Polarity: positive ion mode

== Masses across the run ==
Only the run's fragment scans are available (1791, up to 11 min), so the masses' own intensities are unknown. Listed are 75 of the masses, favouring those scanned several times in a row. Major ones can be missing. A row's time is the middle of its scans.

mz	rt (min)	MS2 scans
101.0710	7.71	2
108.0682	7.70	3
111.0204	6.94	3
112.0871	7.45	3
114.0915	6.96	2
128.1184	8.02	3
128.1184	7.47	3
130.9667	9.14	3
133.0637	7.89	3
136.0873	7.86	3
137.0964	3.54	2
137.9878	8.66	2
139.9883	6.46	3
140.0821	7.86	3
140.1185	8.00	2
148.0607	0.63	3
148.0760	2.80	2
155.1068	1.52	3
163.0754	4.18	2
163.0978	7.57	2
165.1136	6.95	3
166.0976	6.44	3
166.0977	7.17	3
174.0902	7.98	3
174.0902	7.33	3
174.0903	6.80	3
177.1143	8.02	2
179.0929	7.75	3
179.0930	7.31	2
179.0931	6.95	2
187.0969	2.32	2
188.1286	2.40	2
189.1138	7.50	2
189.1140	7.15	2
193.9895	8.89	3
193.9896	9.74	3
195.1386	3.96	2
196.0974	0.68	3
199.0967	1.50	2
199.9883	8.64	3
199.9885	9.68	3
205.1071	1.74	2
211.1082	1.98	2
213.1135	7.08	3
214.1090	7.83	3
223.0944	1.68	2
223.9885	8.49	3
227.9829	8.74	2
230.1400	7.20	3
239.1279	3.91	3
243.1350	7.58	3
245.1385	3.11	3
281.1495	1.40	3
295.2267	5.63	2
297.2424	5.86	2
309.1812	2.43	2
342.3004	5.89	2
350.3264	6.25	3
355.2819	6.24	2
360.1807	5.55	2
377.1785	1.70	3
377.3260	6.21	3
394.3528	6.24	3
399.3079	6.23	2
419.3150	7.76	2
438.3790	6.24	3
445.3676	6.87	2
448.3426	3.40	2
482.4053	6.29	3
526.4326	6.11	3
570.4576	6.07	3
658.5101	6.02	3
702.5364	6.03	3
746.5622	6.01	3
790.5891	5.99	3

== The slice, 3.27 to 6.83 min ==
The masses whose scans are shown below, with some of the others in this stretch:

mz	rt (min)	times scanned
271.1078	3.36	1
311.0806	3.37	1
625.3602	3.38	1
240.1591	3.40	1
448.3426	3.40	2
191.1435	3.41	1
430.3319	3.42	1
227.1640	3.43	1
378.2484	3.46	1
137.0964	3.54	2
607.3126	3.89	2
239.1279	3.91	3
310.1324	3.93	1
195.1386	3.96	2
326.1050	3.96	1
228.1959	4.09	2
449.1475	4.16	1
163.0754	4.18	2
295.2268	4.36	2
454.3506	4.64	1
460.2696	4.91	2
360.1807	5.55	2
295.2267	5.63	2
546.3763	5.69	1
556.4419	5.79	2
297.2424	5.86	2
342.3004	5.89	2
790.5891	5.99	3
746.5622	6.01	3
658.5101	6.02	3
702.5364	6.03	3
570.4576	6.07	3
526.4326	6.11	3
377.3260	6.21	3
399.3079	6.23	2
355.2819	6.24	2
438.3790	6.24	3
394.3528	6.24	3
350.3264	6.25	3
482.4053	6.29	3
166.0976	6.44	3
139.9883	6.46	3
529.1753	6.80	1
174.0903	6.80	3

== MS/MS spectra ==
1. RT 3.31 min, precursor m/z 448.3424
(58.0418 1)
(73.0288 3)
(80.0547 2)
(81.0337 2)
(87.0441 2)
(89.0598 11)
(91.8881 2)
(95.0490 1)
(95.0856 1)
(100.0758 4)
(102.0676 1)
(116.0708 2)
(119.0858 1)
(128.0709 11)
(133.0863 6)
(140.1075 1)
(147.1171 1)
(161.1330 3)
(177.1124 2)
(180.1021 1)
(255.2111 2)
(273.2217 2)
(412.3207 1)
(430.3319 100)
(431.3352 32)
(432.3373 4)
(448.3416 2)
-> Ion formula C27H46NO4+; adduct and structure open. Confidence 0.91. Class: Steroids and steroid derivatives.
Fragment ions: 448.3416 = precursor; 430.3319 = C27H44NO3+ loss of H2O; 128.0709 = C6H10NO2+; 100.0758 = C5H10NO+

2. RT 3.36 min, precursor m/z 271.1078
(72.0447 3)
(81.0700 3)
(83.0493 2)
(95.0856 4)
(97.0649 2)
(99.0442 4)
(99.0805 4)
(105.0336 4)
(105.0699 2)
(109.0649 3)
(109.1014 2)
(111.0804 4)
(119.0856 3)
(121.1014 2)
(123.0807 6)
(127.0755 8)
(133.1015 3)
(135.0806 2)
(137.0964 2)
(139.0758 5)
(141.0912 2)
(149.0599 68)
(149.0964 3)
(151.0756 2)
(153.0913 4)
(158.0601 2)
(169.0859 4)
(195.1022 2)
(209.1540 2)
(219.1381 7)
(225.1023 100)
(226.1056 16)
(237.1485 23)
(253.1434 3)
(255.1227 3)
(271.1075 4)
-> C15H15N2O3+; most likely C15H14N2O3 as [M+H]+. No structure assigned. Confidence 0.93.
Fragment ions: 271.1075 = precursor; 225.1023 = C14H13N2O+ loss of CH2O2; 149.0599 = C9H9O2+ loss of C6H6N2O; 139.0758 = C8H11O2+ loss of C7H4N2O; 127.0755 = C7H11O2+ loss of C8H4N2O; 123.0807 = C8H11O+ loss of C7H4N2O2; 105.0336 = C7H5O+ loss of C8H10N2O2; 99.0442 = C5H7O2+ loss of C10H8N2O

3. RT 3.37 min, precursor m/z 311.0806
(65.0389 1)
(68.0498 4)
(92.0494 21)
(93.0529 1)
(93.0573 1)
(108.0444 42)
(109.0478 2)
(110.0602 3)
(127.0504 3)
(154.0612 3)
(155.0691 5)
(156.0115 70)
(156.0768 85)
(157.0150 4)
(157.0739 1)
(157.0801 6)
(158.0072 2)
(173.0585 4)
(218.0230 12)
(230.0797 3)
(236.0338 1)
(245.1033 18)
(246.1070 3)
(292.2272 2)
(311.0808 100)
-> C12H14N4O4S, seen as [M+H]+. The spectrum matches Sulfadimethoxine, COc1cc(NS(=O)(=O)c2ccc(N)cc2)nc(OC)n1 (MSI level 2). The isomer Sulfadoxine (COc1ncnc(NS(=O)(=O)c2ccc(N)cc2)c1OC) fits about as well. Compound class: Benzenoids > Benzene and substituted derivatives.
Fragment ions: 311.0808 = precursor; 245.1033 = C12H13N4O2+ loss of H2O2S; 218.0230 = C6H8N3O4S+ loss of C6H7N; 156.0768 = C6H10N3O2+ loss of C6H5NO2S; 156.0115 = C6H6NO2S+ loss of C6H9N3O2; 154.0612 = C6H8N3O2+ loss of C6H7NO2S; 127.0504 = C5H7N2O2+ loss of C7H8N2O2S; 110.0602 = C6H8NO+; 108.0444 = C6H6NO+; 92.0494 = C6H6N+; 68.0498 = C4H6N+; 65.0389 = C5H5+

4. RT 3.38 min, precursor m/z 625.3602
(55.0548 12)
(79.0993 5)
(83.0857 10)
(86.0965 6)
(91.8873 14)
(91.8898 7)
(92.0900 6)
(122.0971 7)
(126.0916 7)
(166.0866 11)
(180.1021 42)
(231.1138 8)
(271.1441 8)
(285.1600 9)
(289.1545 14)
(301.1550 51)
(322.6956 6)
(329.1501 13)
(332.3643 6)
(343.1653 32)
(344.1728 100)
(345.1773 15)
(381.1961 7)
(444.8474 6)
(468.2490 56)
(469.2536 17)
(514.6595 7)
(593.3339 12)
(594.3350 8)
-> C34H49N4O7+; most likely C34H48N4O7 as [M+H]+. No structure assigned. Confidence 0.95. Class: Tetrapyrroles and derivatives.
Fragment ions: 593.3339 = C33H45N4O6+ loss of CH4O; 468.2490 = C26H34N3O5+ loss of C8H15NO2; 344.1728 = C19H24N2O4+•; 343.1653 = C19H23N2O4+; 329.1501 = C18H21N2O4+; 301.1550 = C17H21N2O3+; 289.1545 = C16H21N2O3+; 285.1600 = C17H21N2O2+; 271.1441 = C16H19N2O2+; 231.1138 = C13H15N2O2+; 180.1021 = C10H14NO2+; 166.0866 = C9H12NO2+; 126.0916 = C7H12NO+; 122.0971 = C8H12N+; 86.0965 = C5H12N+; 83.0857 = C6H11+; 55.0548 = C4H7+

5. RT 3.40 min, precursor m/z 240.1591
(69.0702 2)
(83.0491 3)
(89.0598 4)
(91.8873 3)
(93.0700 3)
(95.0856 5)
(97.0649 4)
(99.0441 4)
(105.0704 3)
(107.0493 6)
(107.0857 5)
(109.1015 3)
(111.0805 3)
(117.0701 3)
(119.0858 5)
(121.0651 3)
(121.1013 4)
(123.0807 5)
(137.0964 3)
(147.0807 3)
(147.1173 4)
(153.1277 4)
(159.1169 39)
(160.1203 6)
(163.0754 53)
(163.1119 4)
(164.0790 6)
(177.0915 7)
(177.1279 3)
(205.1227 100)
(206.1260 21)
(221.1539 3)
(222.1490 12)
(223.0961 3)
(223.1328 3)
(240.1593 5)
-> Ion formula C13H22NO3+; adduct and structure open. Confidence 1.00. Class: Phenylpropanoic acids.
Fragment ions: 240.1593 = precursor; 222.1490 = C13H20NO2+ loss of H2O; 205.1227 = C13H17O2+ loss of H2O + NH3; 177.0915 = C11H13O2+; 163.0754 = C10H11O2+; 159.1169 = C12H15+; 123.0807 = C8H11O+ loss of C5H11NO2; 121.1013 = C9H13+ loss of C4H9NO3; 119.0858 = C9H11+ loss of C4H11NO3; 107.0857 = C8H11+ loss of C5H11NO3; 107.0493 = C7H7O+ loss of C6H15NO2; 97.0649 = C6H9O+ loss of C7H13NO2; 95.0856 = C7H11+ loss of C6H11NO3

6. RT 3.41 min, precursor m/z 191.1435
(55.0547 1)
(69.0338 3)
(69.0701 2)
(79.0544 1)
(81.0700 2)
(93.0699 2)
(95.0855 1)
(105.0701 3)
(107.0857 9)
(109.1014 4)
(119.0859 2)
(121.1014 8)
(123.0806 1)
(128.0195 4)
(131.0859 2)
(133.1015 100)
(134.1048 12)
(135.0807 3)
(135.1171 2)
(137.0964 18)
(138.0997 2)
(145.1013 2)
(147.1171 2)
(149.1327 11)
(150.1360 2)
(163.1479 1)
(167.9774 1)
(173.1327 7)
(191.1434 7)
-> Ion formula C13H19O+; adduct and structure open. Confidence 1.00.
Fragment ions: 191.1434 = precursor; 173.1327 = C13H17+ loss of H2O; 149.1327 = C11H17+ loss of C2H2O; 137.0964 = C9H13O+ loss of C4H6; 133.1015 = C10H13+ loss of C3H6O; 121.1014 = C9H13+ loss of C4H6O; 109.1014 = C8H13+ loss of C5H6O; 107.0857 = C8H11+ loss of C5H8O
Candidates, with the chance of each: CC1=CC(=O)CC(C)(C)C1C=CC(C)O as [M+H-H2O]+ 0.07; 4-(2,6,6-Trimethylcyclohexa-1,3-dienyl)but-3-en-2-one, CC(=O)C=CC1=C(C)C=CCC1(C)C as [M+H]+ 0.05; CC(=O)C=CC1C(C)=CCC(O)C1(C)C as [M+H-H2O]+ 0.04; Megastigmatrienone, C=CC=CC1C(C)=CC(=O)CC1(C)C as [M+H]+ 0.03; not listed 0.81

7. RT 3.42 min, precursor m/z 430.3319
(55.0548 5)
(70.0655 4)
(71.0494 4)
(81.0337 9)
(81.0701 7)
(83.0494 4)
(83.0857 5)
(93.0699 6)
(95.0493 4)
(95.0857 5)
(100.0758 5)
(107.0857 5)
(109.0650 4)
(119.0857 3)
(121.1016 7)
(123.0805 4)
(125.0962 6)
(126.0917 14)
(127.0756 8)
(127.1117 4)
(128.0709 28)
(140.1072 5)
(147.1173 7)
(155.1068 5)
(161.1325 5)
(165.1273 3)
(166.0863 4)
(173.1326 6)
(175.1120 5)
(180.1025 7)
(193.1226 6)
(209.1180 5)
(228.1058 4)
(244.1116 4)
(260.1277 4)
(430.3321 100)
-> Ion formula C27H44NO3+; adduct and structure open. Confidence 0.93.
Fragment ions: 430.3321 = precursor; 260.1277 = C15H18NO3+ loss of C12H26; 209.1180 = C12H17O3+; 193.1226 = C12H17O2+; 180.1025 = C10H14NO2+; 175.1120 = C12H15O+; 173.1326 = C13H17+; 166.0863 = C9H12NO2+; 165.1273 = C11H17O+; 161.1325 = C12H17+; 155.1068 = C9H15O2+; 147.1173 = C11H15+; 140.1072 = C8H14NO+; 128.0709 = C6H10NO2+; 127.1117 = C8H15O+; 127.0756 = C7H11O2+; 126.0917 = C7H12NO+; 125.0962 = C8H13O+; 123.0805 = C8H11O+; 121.1016 = C9H13+; 119.0857 = C9H11+; 109.0650 = C7H9O+; 107.0857 = C8H11+; 100.0758 = C5H10NO+; 95.0857 = C7H11+; 95.0493 = C6H7O+; 93.0699 = C7H9+; 83.0857 = C6H11+; 83.0494 = C5H7O+; 81.0701 = C6H9+; 81.0337 = C5H5O+; 71.0494 = C4H7O+; 70.0655 = C4H8N+; 55.0548 = C4H7+

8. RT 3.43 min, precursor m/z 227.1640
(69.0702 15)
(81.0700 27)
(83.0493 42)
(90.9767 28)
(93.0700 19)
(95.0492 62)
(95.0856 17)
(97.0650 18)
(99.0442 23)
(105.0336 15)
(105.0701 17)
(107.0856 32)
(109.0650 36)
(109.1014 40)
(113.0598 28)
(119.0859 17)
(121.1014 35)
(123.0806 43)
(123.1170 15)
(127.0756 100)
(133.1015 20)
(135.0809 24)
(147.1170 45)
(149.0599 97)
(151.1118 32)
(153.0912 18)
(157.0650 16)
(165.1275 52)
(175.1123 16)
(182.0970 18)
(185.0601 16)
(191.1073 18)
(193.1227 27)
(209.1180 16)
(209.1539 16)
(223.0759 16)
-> C13H23O3+; most likely C13H22O3 as [M+H]+. No structure assigned. Confidence 0.94.
Fragment ions: 209.1539 = C13H21O2+ loss of H2O; 193.1227 = C12H17O2+; 175.1123 = C12H15O+; 165.1275 = C11H17O+ loss of C2H6O2; 153.0912 = C9H13O2+ loss of C4H10O; 151.1118 = C10H15O+ loss of C3H8O2; 147.1170 = C11H15+; 133.1015 = C10H13+; 127.0756 = C7H11O2+ loss of C6H12O; 123.1170 = C9H15+ loss of C4H8O3; 123.0806 = C8H11O+ loss of C5H12O2; 121.1014 = C9H13+ loss of C4H10O3; 119.0859 = C9H11+; 113.0598 = C6H9O2+ loss of C7H14O; 109.1014 = C8H13+ loss of C5H10O3; 109.0650 = C7H9O+ loss of C6H14O2; 107.0856 = C8H11+ loss of C5H12O3; 105.0701 = C8H9+; 105.0336 = C7H5O+; 99.0442 = C5H7O2+ loss of C8H16O; 97.0650 = C6H9O+ loss of C7H14O2; 95.0856 = C7H11+ loss of C6H12O3; 95.0492 = C6H7O+ loss of C7H16O2; 93.0700 = C7H9+ loss of C6H14O3; 83.0493 = C5H7O+ loss of C8H16O2; 81.0700 = C6H9+ loss of C7H14O3; 69.0702 = C5H9+ loss of C8H14O3

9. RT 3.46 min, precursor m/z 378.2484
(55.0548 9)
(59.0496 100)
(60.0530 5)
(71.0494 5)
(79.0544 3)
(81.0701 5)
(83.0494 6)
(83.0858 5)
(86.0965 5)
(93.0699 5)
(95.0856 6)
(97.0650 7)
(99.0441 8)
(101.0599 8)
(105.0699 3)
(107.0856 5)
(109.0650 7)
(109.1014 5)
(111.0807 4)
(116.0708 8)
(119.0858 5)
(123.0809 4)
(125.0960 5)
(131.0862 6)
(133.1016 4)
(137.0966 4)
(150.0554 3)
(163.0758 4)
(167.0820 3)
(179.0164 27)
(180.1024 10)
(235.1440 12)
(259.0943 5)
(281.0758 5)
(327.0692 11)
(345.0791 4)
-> C18H36NO7+; most likely C18H32O7 as [M+NH4]+. No structure assigned. Confidence 0.91.
Fragment ions: 180.1024 = C10H14NO2+; 137.0966 = C9H13O+; 133.1016 = C10H13+; 131.0862 = C10H11+; 125.0960 = C8H13O+; 123.0809 = C8H11O+; 119.0858 = C9H11+; 109.1014 = C8H13+; 109.0650 = C7H9O+; 107.0856 = C8H11+; 101.0599 = C5H9O2+; 99.0441 = C5H7O2+; 97.0650 = C6H9O+; 95.0856 = C7H11+; 93.0699 = C7H9+; 83.0858 = C6H11+; 83.0494 = C5H7O+; 81.0701 = C6H9+; 71.0494 = C4H7O+; 59.0496 = C3H7O+; 55.0548 = C4H7+

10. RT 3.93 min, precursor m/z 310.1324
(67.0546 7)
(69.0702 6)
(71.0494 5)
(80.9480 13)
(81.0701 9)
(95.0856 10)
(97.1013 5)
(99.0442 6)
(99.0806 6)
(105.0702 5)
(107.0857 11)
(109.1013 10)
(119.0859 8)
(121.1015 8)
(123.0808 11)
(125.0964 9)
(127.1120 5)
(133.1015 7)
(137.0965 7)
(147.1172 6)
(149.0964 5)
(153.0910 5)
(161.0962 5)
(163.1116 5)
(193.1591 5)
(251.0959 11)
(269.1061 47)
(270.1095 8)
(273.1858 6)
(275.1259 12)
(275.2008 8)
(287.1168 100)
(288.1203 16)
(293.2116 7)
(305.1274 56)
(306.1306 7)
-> Low-mass fragments fit 149.0964 C10H13O+, 147.1172 C11H15+, 137.0965 C9H13O+, 133.1015 C10H13+, 125.0964 C8H13O+, 123.0808 C8H11O+, 121.1015 C9H13+, 119.0859 C9H11+, 109.1013 C8H13+, 107.0857 C8H11+, 105.0702 C8H9+, 99.0806 C6H11O+, 99.0442 C5H7O2+, 97.1013 C7H13+, 95.0856 C7H11+, 81.0701 C6H9+, 69.0702 C5H9+, 67.0546 C5H7+.

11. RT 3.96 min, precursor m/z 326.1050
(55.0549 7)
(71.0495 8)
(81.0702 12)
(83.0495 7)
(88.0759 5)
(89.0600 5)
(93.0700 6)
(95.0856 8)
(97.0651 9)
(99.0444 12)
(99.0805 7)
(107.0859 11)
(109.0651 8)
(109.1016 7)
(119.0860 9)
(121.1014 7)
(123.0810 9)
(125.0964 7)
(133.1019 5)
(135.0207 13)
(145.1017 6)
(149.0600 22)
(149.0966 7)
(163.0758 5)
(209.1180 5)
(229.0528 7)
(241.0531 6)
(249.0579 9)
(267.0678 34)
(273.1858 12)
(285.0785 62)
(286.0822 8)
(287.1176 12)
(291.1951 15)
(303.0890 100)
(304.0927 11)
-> Low-mass fragments fit 149.0966 C10H13O+, 145.1017 C11H13+, 125.0964 C8H13O+, 123.0810 C8H11O+, 121.1014 C9H13+, 119.0860 C9H11+, 109.1016 C8H13+, 109.0651 C7H9O+, 107.0859 C8H11+, 99.0805 C6H11O+, 99.0444 C5H7O2+, 97.0651 C6H9O+, 95.0856 C7H11+, 93.0700 C7H9+, 89.0600 C4H9O2+, 83.0495 C5H7O+, 81.0702 C6H9+, 71.0495 C4H7O+, 55.0549 C4H7+.

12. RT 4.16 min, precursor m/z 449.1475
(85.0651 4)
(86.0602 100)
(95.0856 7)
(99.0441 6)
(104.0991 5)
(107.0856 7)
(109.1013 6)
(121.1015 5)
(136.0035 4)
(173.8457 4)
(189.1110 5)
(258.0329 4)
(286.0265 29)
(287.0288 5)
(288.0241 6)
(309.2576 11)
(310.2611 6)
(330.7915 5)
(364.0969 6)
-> C22H26ClN2O6+; most likely C22H25ClN2O6 as [M+H]+. No structure assigned. Confidence 0.89.
Fragment ions: 286.0265 = C15H9ClNO3+ loss of C7H17NO3; 258.0329 = C14H9ClNO2+ loss of C8H17NO4; 121.1015 = C9H13+; 109.1013 = C8H13+; 107.0856 = C8H11+; 99.0441 = C5H7O2+; 95.0856 = C7H11+; 86.0602 = C4H8NO+; 85.0651 = C5H9O+
Candidates for C22H25ClN2O6 [M+H]+, with the chance of each: CCOC(=O)c1c(COCCNC(C)=O)nc(C)c(C(=O)OC)c1-c1ccccc1Cl (in silico) 0.20; not listed 0.80

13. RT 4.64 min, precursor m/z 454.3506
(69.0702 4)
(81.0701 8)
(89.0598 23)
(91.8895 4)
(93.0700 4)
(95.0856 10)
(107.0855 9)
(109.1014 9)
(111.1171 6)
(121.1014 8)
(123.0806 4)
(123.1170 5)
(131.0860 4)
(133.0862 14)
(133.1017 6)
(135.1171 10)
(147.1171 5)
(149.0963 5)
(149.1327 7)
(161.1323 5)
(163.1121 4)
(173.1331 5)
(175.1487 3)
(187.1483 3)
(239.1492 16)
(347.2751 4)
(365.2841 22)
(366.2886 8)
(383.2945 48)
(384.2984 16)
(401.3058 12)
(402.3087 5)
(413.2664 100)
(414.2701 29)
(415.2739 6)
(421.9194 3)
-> Low-mass fragments fit 173.1331 C13H17+, 161.1323 C12H17+, 149.1327 C11H17+, 149.0963 C10H13O+, 147.1171 C11H15+, 135.1171 C10H15+, 133.1017 C10H13+, 133.0862 C6H13O3+, 121.1014 C9H13+, 111.1171 C8H15+, 109.1014 C8H13+, 107.0855 C8H11+, 95.0856 C7H11+, 89.0598 C4H9O2+, 81.0701 C6H9+. Often a marker: 89.0598 (polyethylene glycol unit); isomers are possible.

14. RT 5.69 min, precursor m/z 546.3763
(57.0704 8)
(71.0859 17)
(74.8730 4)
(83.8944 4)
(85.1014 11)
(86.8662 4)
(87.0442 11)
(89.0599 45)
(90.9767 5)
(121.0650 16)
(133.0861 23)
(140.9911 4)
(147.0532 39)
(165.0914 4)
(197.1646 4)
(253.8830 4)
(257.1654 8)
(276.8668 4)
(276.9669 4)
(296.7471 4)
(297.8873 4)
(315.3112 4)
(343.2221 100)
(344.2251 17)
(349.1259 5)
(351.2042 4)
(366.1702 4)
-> Low-mass fragments fit 133.0861 C6H13O3+, 121.0650 C8H9O+, 89.0599 C4H9O2+, 87.0442 C4H7O2+, 85.1014 C6H13+, 71.0859 C5H11+, 57.0704 C4H9+. Often a marker: 133.0861 (polyethylene glycol unit), 89.0599 (polyethylene glycol unit); isomers are possible.

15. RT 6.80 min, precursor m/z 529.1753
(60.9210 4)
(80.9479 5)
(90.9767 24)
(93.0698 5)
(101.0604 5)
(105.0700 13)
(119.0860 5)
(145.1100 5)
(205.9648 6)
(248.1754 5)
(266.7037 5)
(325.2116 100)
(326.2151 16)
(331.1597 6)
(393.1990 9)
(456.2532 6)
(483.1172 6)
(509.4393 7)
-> Low-mass fragments fit 119.0860 C9H11+, 105.0700 C8H9+, 101.0604 C5H9O2+, 93.0698 C7H9+.

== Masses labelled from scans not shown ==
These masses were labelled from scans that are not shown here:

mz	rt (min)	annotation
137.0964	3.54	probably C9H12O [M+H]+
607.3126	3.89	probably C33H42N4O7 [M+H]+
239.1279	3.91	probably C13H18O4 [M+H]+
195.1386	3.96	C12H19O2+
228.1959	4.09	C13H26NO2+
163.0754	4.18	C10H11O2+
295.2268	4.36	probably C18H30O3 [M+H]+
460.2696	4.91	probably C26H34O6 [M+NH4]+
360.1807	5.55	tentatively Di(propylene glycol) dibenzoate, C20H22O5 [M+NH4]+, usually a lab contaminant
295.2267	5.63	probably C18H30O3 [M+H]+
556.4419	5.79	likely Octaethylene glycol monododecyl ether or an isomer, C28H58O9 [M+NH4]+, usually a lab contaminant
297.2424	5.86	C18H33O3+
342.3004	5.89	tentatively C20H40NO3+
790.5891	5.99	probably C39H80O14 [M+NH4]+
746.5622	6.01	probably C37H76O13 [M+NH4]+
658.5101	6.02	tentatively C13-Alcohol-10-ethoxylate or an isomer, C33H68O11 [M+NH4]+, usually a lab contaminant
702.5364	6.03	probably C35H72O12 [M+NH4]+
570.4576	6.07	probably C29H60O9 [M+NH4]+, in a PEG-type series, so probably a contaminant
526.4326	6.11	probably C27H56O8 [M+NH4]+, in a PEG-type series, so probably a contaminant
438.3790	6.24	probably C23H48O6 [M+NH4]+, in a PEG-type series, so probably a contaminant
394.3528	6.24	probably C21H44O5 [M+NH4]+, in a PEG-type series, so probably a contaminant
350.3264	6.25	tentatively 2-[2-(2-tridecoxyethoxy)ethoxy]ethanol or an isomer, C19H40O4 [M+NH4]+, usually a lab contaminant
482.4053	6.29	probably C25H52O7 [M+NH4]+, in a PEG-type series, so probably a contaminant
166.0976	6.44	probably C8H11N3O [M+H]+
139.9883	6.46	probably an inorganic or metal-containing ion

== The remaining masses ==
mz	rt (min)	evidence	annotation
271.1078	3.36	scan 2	probably C15H14N2O3 [M+H]+
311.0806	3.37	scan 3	putatively Sulfadimethoxine or an isomer, C12H14N4O4S [M+H]+, often an added standard
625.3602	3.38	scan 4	probably C34H48N4O7 [M+H]+
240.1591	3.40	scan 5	C13H22NO3+
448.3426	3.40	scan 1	C27H46NO4+
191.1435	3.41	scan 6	C13H19O+
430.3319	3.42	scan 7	C27H44NO3+
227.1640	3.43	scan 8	probably C13H22O3 [M+H]+
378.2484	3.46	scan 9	probably C18H32O7 [M+NH4]+
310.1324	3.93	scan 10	not assigned
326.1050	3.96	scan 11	not assigned
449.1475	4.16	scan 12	probably C22H25ClN2O6 [M+H]+
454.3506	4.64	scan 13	not assigned
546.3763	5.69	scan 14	not assigned
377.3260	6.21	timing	probably [M+H]+ of the molecule that gives 394.3528 (C21H44O5), in a PEG-type series, so probably a contaminant
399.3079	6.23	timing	probably [M+Na]+ of the molecule that gives 394.3528 (C21H44O5), in a PEG-type series, so probably a contaminant
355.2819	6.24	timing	probably [M+Na]+ of the molecule that gives 350.3264 (tentatively 2-[2-(2-tridecoxyethoxy)ethoxy]ethanol or an isomer), usually a lab contaminant
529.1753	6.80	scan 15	not assigned
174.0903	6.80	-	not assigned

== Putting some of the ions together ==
- At 6.24 min, 3 masses probably come from one molecule, C21H44O5, in a PEG-type series, so probably a contaminant: 394.3528 [M+NH4]+, 377.3260 [M+H]+ and 399.3079 [M+Na]+.
- At 6.25 min, 2 masses probably come from one molecule, tentatively 2-[2-(2-tridecoxyethoxy)ethoxy]ethanol or an isomer (C19H40O4), usually a lab contaminant: 350.3264 [M+NH4]+ and 355.2819 [M+Na]+.